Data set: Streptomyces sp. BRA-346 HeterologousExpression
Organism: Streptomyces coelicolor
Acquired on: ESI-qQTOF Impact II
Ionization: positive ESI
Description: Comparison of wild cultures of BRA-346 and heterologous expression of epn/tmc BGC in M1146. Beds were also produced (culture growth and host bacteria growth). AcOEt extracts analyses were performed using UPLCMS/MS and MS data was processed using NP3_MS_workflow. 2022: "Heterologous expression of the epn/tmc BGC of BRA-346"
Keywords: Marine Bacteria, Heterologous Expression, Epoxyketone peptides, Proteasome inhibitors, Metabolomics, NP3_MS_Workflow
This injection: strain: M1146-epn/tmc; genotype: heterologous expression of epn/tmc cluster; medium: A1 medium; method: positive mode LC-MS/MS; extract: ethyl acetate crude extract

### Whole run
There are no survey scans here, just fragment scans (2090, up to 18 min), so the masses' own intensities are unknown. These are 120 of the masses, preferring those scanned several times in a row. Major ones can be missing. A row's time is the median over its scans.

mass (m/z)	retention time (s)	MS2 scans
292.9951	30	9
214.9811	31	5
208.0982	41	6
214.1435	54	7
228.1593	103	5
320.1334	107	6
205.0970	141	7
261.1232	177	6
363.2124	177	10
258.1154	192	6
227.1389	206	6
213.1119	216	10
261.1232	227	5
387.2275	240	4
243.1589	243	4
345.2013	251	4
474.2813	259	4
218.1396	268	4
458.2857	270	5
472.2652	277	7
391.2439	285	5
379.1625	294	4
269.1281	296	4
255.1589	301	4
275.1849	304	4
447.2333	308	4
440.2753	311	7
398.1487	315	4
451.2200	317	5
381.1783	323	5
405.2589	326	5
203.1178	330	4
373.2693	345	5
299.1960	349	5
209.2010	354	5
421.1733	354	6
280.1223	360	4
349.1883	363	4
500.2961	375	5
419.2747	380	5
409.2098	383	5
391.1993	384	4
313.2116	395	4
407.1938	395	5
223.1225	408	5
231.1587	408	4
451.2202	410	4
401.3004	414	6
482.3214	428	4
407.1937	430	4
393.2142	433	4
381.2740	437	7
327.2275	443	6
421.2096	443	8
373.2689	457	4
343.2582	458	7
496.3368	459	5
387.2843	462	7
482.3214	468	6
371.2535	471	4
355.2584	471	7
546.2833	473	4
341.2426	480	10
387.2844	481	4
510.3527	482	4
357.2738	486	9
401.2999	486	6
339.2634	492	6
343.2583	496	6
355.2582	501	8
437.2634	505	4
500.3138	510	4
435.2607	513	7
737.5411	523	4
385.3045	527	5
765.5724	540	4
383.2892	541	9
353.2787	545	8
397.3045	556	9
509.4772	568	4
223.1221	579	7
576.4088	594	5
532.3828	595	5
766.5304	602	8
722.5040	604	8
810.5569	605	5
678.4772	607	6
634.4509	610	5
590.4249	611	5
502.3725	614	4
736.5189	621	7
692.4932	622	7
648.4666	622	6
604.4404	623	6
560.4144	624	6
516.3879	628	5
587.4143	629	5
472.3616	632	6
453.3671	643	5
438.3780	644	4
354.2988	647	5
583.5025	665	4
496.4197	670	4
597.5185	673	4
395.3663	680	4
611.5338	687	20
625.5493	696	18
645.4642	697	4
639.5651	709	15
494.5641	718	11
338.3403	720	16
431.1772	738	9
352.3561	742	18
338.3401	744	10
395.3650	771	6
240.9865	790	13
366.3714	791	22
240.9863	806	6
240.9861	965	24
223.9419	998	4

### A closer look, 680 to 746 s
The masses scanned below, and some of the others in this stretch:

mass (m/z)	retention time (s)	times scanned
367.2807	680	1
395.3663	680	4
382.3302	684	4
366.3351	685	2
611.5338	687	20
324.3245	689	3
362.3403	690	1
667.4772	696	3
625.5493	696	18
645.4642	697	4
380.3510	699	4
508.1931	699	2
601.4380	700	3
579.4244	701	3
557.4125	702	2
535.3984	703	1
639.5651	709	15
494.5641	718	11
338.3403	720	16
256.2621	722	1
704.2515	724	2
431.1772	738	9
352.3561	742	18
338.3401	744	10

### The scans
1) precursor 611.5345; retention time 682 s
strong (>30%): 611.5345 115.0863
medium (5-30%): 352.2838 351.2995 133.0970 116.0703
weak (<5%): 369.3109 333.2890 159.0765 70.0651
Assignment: C36H71N2O5+; most likely C36H70N2O5 as [M+H]+. No structure assigned. (p = 0.97).
Fragment ions:
  70.0651 = C4H8N+
  115.0863 = C5H11N2O+
  116.0703 = C5H10NO2+
  133.0970 = C5H13N2O2+
  351.2995 = C21H39N2O2+
  352.2838 = C21H38NO3+
  369.3109 = C21H41N2O3+
  611.5345 = C36H71N2O5+ (precursor)
Structure candidates for C36H70N2O5 [M+H]+, most likely first:
  CCCCCCCCCCCCCCCC(=O)OC(CCCCCCC)CCCCCCC(=O)NC(CCCN)C(=O)O: 0.09
  CCCCCCCCCCCCCCCC(=O)OC(CCCCCCCCCCCC)CC(=O)NC(CCCN)C(=O)O (in silico): 0.06
  other: 0.85

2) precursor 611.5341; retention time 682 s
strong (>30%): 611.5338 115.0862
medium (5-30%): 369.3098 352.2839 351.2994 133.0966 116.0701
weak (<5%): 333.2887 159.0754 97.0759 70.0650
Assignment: C36H71N2O5+; most likely C36H70N2O5 as [M+H]+. No structure assigned. (p = 0.98).
Fragment ions:
  70.0650 = C4H8N+
  115.0862 = C5H11N2O+
  116.0701 = C5H10NO2+
  133.0966 = C5H13N2O2+
  351.2994 = C21H39N2O2+
  352.2839 = C21H38NO3+
  369.3098 = C21H41N2O3+
  611.5338 = C36H71N2O5+ (precursor)
Structure candidates for C36H70N2O5 [M+H]+, most likely first:
  CCCCCCCCCCCCCC(CC(=O)NC(CCCN)C(=O)O)OC(=O)CCCCCCCCCCCC(C)C (in silico): 0.13
  CCCCCCCCCCCCCCC(=O)OC(CCCCCCCCCCCCC)CC(=O)NC(CCCN)C(=O)O (in silico): 0.04
  CC(C)CCCCCCCCCCCC(=O)OC(CCCCCCCCCCC(C)C)CC(=O)NC(CCCN)C(=O)O (in silico): 0.04
  other: 0.79

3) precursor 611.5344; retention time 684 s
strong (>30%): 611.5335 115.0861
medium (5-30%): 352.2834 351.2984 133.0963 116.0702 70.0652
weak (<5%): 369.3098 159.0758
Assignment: C36H71N2O5+; most likely C36H70N2O5 as [M+H]+. No structure assigned. (p = 0.98). Class: Carboxylic acids and derivatives.
Fragment ions:
  70.0652 = C4H8N+
  115.0861 = C5H11N2O+
  116.0702 = C5H10NO2+
  133.0963 = C5H13N2O2+
  351.2984 = C21H39N2O2+
  352.2834 = C21H38NO3+
  369.3098 = C21H41N2O3+
  611.5335 = C36H71N2O5+ (precursor)
Structure candidates for C36H70N2O5 [M+H]+, most likely first:
  CCCCCCCCCCCCCC(CC(=O)NC(CCCN)C(=O)O)OC(=O)CCCCCCCCCCCC(C)C (in silico): 0.13
  CCCCCCCCCCCCCCC(=O)OC(CCCCCCCCCCCCC)CC(=O)NC(CCCN)C(=O)O (in silico): 0.04
  CC(C)CCCCCCCCCCCC(=O)OC(CCCCCCCCCCC(C)C)CC(=O)NC(CCCN)C(=O)O (in silico): 0.04
  other: 0.79

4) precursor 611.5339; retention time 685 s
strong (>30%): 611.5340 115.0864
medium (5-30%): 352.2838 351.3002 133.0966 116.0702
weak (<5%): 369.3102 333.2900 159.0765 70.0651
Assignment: C36H71N2O5+; most likely C36H70N2O5 as [M+H]+. No structure assigned. (p = 0.98).
Fragment ions:
  70.0651 = C4H8N+
  115.0864 = C5H11N2O+
  116.0702 = C5H10NO2+
  133.0966 = C5H13N2O2+
  351.3002 = C21H39N2O2+
  352.2838 = C21H38NO3+
  369.3102 = C21H41N2O3+
  611.5340 = C36H71N2O5+ (precursor)
Structure candidates for C36H70N2O5 [M+H]+, most likely first:
  CCCCCCCCCCCCCC(CC(=O)NC(CCCN)C(=O)O)OC(=O)CCCCCCCCCCCC(C)C (in silico): 0.13
  CCCCCCCCCCCCCCC(=O)OC(CCCCCCCCCCCCC)CC(=O)NC(CCCN)C(=O)O (in silico): 0.04
  CC(C)CCCCCCCCCCCC(=O)OC(CCCCCCCCCCC(C)C)CC(=O)NC(CCCN)C(=O)O (in silico): 0.04
  other: 0.79

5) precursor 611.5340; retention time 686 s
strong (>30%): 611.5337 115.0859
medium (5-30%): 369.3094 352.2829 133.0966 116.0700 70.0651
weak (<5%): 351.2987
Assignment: C36H71N2O5+; most likely C36H70N2O5 as [M+H]+. No structure assigned. (p = 0.97).
Fragment ions:
  70.0651 = C4H8N+
  115.0859 = C5H11N2O+
  116.0700 = C5H10NO2+
  133.0966 = C5H13N2O2+
  351.2987 = C21H39N2O2+
  352.2829 = C21H38NO3+
  369.3094 = C21H41N2O3+
  611.5337 = C36H71N2O5+ (precursor)
Structure candidates for C36H70N2O5 [M+H]+, most likely first:
  CCCCCCCCCCCCCCCC(=O)OC(CCCCCCC)CCCCCCC(=O)NC(CCCN)C(=O)O: 0.09
  CCCCCCCCCCCCCCCC(=O)OC(CCCCCCCCCCCC)CC(=O)NC(CCCN)C(=O)O (in silico): 0.06
  other: 0.85

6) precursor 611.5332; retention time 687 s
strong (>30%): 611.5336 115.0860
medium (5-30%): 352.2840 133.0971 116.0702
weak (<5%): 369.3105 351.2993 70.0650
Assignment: C36H71N2O5+; most likely C36H70N2O5 as [M+H]+. No structure assigned. (p = 0.98).
Fragment ions:
  70.0650 = C4H8N+
  115.0860 = C5H11N2O+
  116.0702 = C5H10NO2+
  133.0971 = C5H13N2O2+
  351.2993 = C21H39N2O2+
  352.2840 = C21H38NO3+
  369.3105 = C21H41N2O3+
  611.5336 = C36H71N2O5+ (precursor)
Structure candidates for C36H70N2O5 [M+H]+, most likely first:
  CCCCCCCCCCCCCC(CC(=O)NC(CCCN)C(=O)O)OC(=O)CCCCCCCCCCCC(C)C (in silico): 0.13
  CCCCCCCCCCCCCCC(=O)OC(CCCCCCCCCCCCC)CC(=O)NC(CCCN)C(=O)O (in silico): 0.04
  CC(C)CCCCCCCCCCCC(=O)OC(CCCCCCCCCCC(C)C)CC(=O)NC(CCCN)C(=O)O (in silico): 0.04
  other: 0.79

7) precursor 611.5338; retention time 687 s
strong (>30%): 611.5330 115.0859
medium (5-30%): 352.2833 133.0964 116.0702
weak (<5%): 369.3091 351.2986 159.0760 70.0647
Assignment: C36H71N2O5+; most likely C36H70N2O5 as [M+H]+. No structure assigned. (p = 0.97).
Fragment ions:
  70.0647 = C4H8N+
  115.0859 = C5H11N2O+
  116.0702 = C5H10NO2+
  133.0964 = C5H13N2O2+
  351.2986 = C21H39N2O2+
  352.2833 = C21H38NO3+
  369.3091 = C21H41N2O3+
  611.5330 = C36H71N2O5+ (precursor)
Structure candidates for C36H70N2O5 [M+H]+, most likely first:
  CCCCCCCCCCCCCCCC(=O)OC(CCCCCCC)CCCCCCC(=O)NC(CCCN)C(=O)O: 0.09
  CCCCCCCCCCCCCCCC(=O)OC(CCCCCCCCCCCC)CC(=O)NC(CCCN)C(=O)O (in silico): 0.06
  other: 0.85

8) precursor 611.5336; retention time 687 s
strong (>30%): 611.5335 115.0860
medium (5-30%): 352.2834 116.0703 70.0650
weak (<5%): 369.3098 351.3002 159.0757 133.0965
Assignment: C36H71N2O5+; most likely C36H70N2O5 as [M+H]+. No structure assigned. (p = 0.97).
Fragment ions:
  70.0650 = C4H8N+
  115.0860 = C5H11N2O+
  116.0703 = C5H10NO2+
  133.0965 = C5H13N2O2+
  351.3002 = C21H39N2O2+
  352.2834 = C21H38NO3+
  369.3098 = C21H41N2O3+
  611.5335 = C36H71N2O5+ (precursor)
Structure candidates for C36H70N2O5 [M+H]+, most likely first:
  CCCCCCCCCCCCCCCC(=O)OC(CCCCCCC)CCCCCCC(=O)NC(CCCN)C(=O)O: 0.09
  CCCCCCCCCCCCCCCC(=O)OC(CCCCCCCCCCCC)CC(=O)NC(CCCN)C(=O)O (in silico): 0.06
  other: 0.85

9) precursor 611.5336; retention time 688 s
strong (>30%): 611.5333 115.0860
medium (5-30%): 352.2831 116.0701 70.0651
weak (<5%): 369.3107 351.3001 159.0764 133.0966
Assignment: C36H71N2O5+; most likely C36H70N2O5 as [M+H]+. No structure assigned. (p = 0.98).
Fragment ions:
  70.0651 = C4H8N+
  115.0860 = C5H11N2O+
  116.0701 = C5H10NO2+
  133.0966 = C5H13N2O2+
  351.3001 = C21H39N2O2+
  352.2831 = C21H38NO3+
  611.5333 = C36H71N2O5+ (precursor)
Structure candidates for C36H70N2O5 [M+H]+, most likely first:
  CCCCCCCCCCCCCCCC(=O)OC(CCCCCCC)CCCCCCC(=O)NC(CCCN)C(=O)O: 0.09
  CCCCCCCCCCCCCCCC(=O)OC(CCCCCCCCCCCC)CC(=O)NC(CCCN)C(=O)O (in silico): 0.06
  other: 0.85

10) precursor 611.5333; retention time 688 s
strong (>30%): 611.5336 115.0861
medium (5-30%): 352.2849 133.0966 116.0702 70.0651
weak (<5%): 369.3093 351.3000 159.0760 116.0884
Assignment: C36H71N2O5+; most likely C36H70N2O5 as [M+H]+. No structure assigned. (p = 0.98). Class: Carboxylic acids and derivatives.
Fragment ions:
  70.0651 = C4H8N+
  115.0861 = C5H11N2O+
  116.0702 = C5H10NO2+
  133.0966 = C5H13N2O2+
  351.3000 = C21H39N2O2+
  352.2849 = C21H38NO3+
  611.5336 = C36H71N2O5+ (precursor)
Structure candidates for C36H70N2O5 [M+H]+, most likely first:
  CCCCCCCCCCCCCCCC(=O)OC(CCCCCCC)CCCCCCC(=O)NC(CCCN)C(=O)O: 0.09
  CCCCCCCCCCCCCCCC(=O)OC(CCCCCCCCCCCC)CC(=O)NC(CCCN)C(=O)O (in silico): 0.06
  other: 0.85

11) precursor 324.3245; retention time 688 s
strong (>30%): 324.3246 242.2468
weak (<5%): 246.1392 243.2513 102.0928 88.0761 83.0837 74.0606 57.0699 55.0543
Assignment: C21H42NO+; most likely C21H41NO as [M+H]+. No structure assigned. (p = 0.97).
Fragment ions:
  55.0543 = C4H7+
  57.0699 = C4H9+
  88.0761 = C4H10NO+
  242.2468 = C15H32NO+ (C6H10 lost)
  324.3246 = C21H42NO+ (precursor)
Structure candidates for C21H41NO [M+H]+, most likely first:
  CCCCCCCCCCCCCCC(=O)NC1CCCCC1 (in silico): 0.23
  other: 0.77

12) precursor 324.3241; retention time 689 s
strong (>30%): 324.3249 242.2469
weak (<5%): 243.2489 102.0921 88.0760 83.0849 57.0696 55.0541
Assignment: C21H42NO+; most likely C21H41NO as [M+H]+. No structure assigned. (p = 0.98).
Fragment ions:
  55.0541 = C4H7+
  88.0760 = C4H10NO+
  242.2469 = C15H32NO+ (C6H10 lost)
  324.3249 = C21H42NO+ (precursor)
Structure candidates for C21H41NO [M+H]+, most likely first:
  CCCCCCCCCCCCCCC(=O)NC1CCCCC1 (in silico): 0.23
  other: 0.77

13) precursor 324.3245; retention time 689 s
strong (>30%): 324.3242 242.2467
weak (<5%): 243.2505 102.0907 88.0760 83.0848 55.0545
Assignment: C21H42NO+; most likely C21H41NO as [M+H]+. No structure assigned. (p = 0.98).
Fragment ions:
  83.0848 = C6H11+
  88.0760 = C4H10NO+
  242.2467 = C15H32NO+ (C6H10 lost)
  324.3242 = C21H42NO+ (precursor)
Structure candidates for C21H41NO [M+H]+, most likely first:
  CCCCCCCCCCCCCCC(=O)NC1CCCCC1 (in silico): 0.23
  other: 0.77

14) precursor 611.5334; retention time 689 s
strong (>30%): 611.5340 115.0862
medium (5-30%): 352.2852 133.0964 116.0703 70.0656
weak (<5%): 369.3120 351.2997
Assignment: C36H71N2O5+; most likely C36H70N2O5 as [M+H]+. No structure assigned. (p = 0.98).
Fragment ions:
  70.0656 = C4H8N+
  115.0862 = C5H11N2O+
  116.0703 = C5H10NO2+
  133.0964 = C5H13N2O2+
  352.2852 = C21H38NO3+
  611.5340 = C36H71N2O5+ (precursor)
Structure candidates for C36H70N2O5 [M+H]+, most likely first:
  CCCCCCCCCCCCCCCC(=O)OC(CCCCCCC)CCCCCCC(=O)NC(CCCN)C(=O)O: 0.09
  CCCCCCCCCCCCCCCC(=O)OC(CCCCCCCCCCCC)CC(=O)NC(CCCN)C(=O)O (in silico): 0.06
  other: 0.85

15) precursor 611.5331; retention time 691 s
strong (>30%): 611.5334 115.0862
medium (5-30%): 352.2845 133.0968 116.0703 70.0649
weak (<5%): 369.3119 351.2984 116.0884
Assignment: C36H71N2O5+; most likely C36H70N2O5 as [M+H]+. No structure assigned. (p = 0.98).
Fragment ions:
  70.0649 = C4H8N+
  115.0862 = C5H11N2O+
  116.0703 = C5H10NO2+
  133.0968 = C5H13N2O2+
  351.2984 = C21H39N2O2+
  352.2845 = C21H38NO3+
  611.5334 = C36H71N2O5+ (precursor)
Structure candidates for C36H70N2O5 [M+H]+, most likely first:
  CCCCCCCCCCCCCCCC(=O)OC(CCCCCCC)CCCCCCC(=O)NC(CCCN)C(=O)O: 0.09
  CCCCCCCCCCCCCCCC(=O)OC(CCCCCCCCCCCC)CC(=O)NC(CCCN)C(=O)O (in silico): 0.06
  other: 0.85

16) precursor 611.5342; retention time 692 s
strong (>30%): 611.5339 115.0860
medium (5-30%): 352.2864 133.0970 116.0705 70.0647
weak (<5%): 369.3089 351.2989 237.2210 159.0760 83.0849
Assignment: C36H71N2O5+; most likely C36H70N2O5 as [M+H]+. No structure assigned. (p = 0.98).
Fragment ions:
  70.0647 = C4H8N+
  115.0860 = C5H11N2O+
  116.0705 = C5H10NO2+
  133.0970 = C5H13N2O2+
  351.2989 = C21H39N2O2+
  352.2864 = C21H38NO3+
  611.5339 = C36H71N2O5+ (precursor)
Structure candidates for C36H70N2O5 [M+H]+, most likely first:
  CCCCCCCCCCCCCCCC(=O)OC(CCCCCCC)CCCCCCC(=O)NC(CCCN)C(=O)O: 0.09
  CCCCCCCCCCCCCCCC(=O)OC(CCCCCCCCCCCC)CC(=O)NC(CCCN)C(=O)O (in silico): 0.06
  other: 0.85

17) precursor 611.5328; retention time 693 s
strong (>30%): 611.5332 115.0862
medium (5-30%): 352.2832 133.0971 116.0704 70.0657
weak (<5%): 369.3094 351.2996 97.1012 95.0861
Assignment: C36H71N2O5+; most likely C36H70N2O5 as [M+H]+. No structure assigned. (p = 0.98). Class: Carboxylic acids and derivatives.
Fragment ions:
  70.0657 = C4H8N+
  115.0862 = C5H11N2O+
  116.0704 = C5H10NO2+
  133.0971 = C5H13N2O2+
  352.2832 = C21H38NO3+
  611.5332 = C36H71N2O5+ (precursor)
Structure candidates for C36H70N2O5 [M+H]+, most likely first:
  CCCCCCCCCCCCCCCC(=O)OC(CCCCCCC)CCCCCCC(=O)NC(CCCN)C(=O)O: 0.09
  CCCCCCCCCCCCCCCC(=O)OC(CCCCCCCCCCCC)CC(=O)NC(CCCN)C(=O)O (in silico): 0.06
  other: 0.85

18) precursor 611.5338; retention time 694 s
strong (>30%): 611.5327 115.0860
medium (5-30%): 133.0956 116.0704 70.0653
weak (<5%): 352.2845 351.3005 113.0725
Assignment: C36H71N2O5+; most likely C36H70N2O5 as [M+H]+. No structure assigned. (p = 0.98).
Fragment ions:
  70.0653 = C4H8N+
  115.0860 = C5H11N2O+
  116.0704 = C5H10NO2+
  133.0956 = C5H13N2O2+
  352.2845 = C21H38NO3+
  611.5327 = C36H71N2O5+ (precursor)
Structure candidates for C36H70N2O5 [M+H]+, most likely first:
  CCCCCCCCCCCCCCCC(=O)OC(CCCCCCC)CCCCCCC(=O)NC(CCCN)C(=O)O: 0.09
  CCCCCCCCCCCCCCCC(=O)OC(CCCCCCCCCCCC)CC(=O)NC(CCCN)C(=O)O (in silico): 0.06
  other: 0.85

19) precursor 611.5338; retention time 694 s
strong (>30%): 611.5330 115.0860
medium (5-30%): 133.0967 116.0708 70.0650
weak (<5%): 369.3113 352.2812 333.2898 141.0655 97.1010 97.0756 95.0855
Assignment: C36H71N2O5+; most likely C36H70N2O5 as [M+H]+. No structure assigned. (p = 0.98). Class: Carboxylic acids and derivatives.
Fragment ions:
  70.0650 = C4H8N+
  115.0860 = C5H11N2O+
  116.0708 = C5H10NO2+
  133.0967 = C5H13N2O2+
  352.2812 = C21H38NO3+
  611.5330 = C36H71N2O5+ (precursor)
Structure candidates for C36H70N2O5 [M+H]+, most likely first:
  CCCCCCCCCCCCCCCC(=O)OC(CCCCCCC)CCCCCCC(=O)NC(CCCN)C(=O)O: 0.09
  CCCCCCCCCCCCCCCC(=O)OC(CCCCCCCCCCCC)CC(=O)NC(CCCN)C(=O)O (in silico): 0.06
  other: 0.85

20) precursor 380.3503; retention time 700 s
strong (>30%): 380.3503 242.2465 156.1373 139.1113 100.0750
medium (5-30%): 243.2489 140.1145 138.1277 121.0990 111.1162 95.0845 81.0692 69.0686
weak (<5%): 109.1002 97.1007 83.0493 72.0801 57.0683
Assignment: Best ion formula, uncertain: C24H46NO2+. (p = 0.81).
Fragment ions:
  57.0683 = C4H9+
  69.0686 = C5H9+
  81.0692 = C6H9+
  95.0845 = C7H11+
  97.1007 = C7H13+
  100.0750 = C5H10NO+
  111.1162 = C8H15+
  138.1277 = C9H16N+
  139.1113 = C9H15O+
  156.1373 = C9H18NO+
  242.2465 = C15H32NO+ (C9H14O lost)
  380.3503 = C24H46NO2+ (precursor)

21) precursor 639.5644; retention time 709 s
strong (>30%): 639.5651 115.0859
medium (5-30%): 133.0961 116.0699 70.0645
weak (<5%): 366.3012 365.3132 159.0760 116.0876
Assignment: C38H75N2O5+; most likely C38H74N2O5 as [M+H]+. No structure assigned. (p = 0.99). Class: Carboxylic acids and derivatives.
Fragment ions:
  70.0645 = C4H8N+
  115.0859 = C5H11N2O+
  116.0699 = C5H10NO2+
  133.0961 = C5H13N2O2+
  159.0760 = C6H11N2O3+
  639.5651 = C38H75N2O5+ (precursor)
Structure candidates for C38H74N2O5 [M+H]+, most likely first:
  CCCCCCCCCCCCCCCCC(=O)OC(CCCCCCCCCCCCC)CC(=O)NC(CCCN)C(=O)O (in silico): 0.08
  CCCCCCCCCCCCCCCCC(=O)OC(CCCCCCCC)CCCCCCC(=O)NC(CCCN)C(=O)O: 0.03
  CC(C)CCCCCCCCCCCCCC(=O)OC(CCCCCCCCCCC(C)C)CC(=O)NC(CCCN)C(=O)O (in silico): 0.03
  other: 0.86

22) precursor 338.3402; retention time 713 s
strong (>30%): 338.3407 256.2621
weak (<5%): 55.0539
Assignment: [M+H]+ of C22H43NO; a weak lead is N-cyclohexylhexadecanamide, CCCCCCCCCCCCCCCC(=O)NC1CCCCC1 or something close to it. (p = 0.62).
Fragment ions:
  55.0539 = C4H7+
  256.2621 = C16H34NO+ (C6H10 lost)
  338.3407 = C22H44NO+ (precursor)

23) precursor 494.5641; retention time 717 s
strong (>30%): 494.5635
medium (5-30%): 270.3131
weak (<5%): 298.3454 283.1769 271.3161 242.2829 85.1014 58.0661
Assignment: The ion is C34H72N+. (p = 0.99). Class: Organonitrogen compounds.
Fragment ions:
  58.0661 = C3H8N+
  85.1014 = C6H13+
  242.2829 = C16H36N+
  270.3131 = C18H40N+
  298.3454 = C20H44N+ (C14H28 lost)
  494.5635 = C34H72N+ (precursor)

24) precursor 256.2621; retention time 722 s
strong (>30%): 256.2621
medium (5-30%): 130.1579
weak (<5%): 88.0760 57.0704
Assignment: The ion is C16H34NO+. Possibly formed in the source. (p = 0.96).
Fragment ions:
  57.0704 = C4H9+ (C12H25NO lost)
  88.0760 = C4H10NO+ (C12H24 lost)
  130.1579 = C8H20N+ (C8H14O lost)
  256.2621 = C16H34NO+ (precursor)

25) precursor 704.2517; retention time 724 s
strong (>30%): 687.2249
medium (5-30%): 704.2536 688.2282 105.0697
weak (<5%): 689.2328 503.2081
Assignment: Candidate ion formulas, none certain: C38H39N3NaO9+, score 0.51. Assuming C38H39N3NaO9+: assigned ions: 687.2249 C38H36N2NaO9+, 105.0697 C8H9+. Precursor loses NH3 to 687.2249.

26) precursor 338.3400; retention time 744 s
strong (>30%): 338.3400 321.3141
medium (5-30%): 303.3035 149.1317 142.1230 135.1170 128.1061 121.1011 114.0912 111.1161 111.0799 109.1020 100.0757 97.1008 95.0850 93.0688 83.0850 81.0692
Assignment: C22H43NO, seen as [M+H]+: FA 22:1 amide.
Fragment ions:
  81.0692 = C6H9+
  83.0850 = C6H11+
  93.0688 = C7H9+
  95.0850 = C7H11+
  97.1008 = C7H13+
  100.0757 = C5H10NO+
  109.1020 = C8H13+
  111.0799 = C7H11O+
  111.1161 = C8H15+
  114.0912 = C6H12NO+
  121.1011 = C9H13+
  128.1061 = C7H14NO+
  135.1170 = C10H15+
  142.1230 = C8H16NO+ (C14H28 lost)
  149.1317 = C11H17+
  303.3035 = C22H39+ (H2O + NH3 lost)
  321.3141 = C22H41O+ (NH3 lost)
  338.3400 = C22H44NO+ (precursor)

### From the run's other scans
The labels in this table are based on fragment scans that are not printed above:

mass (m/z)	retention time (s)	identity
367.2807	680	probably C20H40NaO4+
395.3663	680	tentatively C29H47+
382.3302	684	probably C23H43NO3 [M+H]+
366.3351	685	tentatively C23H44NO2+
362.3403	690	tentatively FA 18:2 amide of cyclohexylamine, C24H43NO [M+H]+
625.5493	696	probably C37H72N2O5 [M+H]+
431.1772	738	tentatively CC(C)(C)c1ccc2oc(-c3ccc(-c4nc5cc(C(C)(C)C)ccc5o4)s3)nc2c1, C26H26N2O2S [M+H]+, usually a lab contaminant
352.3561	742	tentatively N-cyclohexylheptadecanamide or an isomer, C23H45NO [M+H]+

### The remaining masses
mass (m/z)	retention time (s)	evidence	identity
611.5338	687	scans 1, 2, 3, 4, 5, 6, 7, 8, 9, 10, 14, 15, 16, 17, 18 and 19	probably C36H70N2O5 [M+H]+
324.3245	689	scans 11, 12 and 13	probably C21H41NO [M+H]+
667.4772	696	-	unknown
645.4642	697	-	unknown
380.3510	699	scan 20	tentatively C24H46NO2+
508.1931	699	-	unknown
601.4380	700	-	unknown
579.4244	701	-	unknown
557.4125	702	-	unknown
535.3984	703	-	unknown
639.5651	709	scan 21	probably C38H74N2O5 [M+H]+
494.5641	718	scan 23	C34H72N+
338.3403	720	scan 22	tentatively N-cyclohexylhexadecanamide or an isomer, C22H43NO [M+H]+, usually a lab contaminant
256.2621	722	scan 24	C16H34NO+
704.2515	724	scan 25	unknown
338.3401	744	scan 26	putatively FA 22:1 amide, C22H43NO [M+H]+, usually a lab contaminant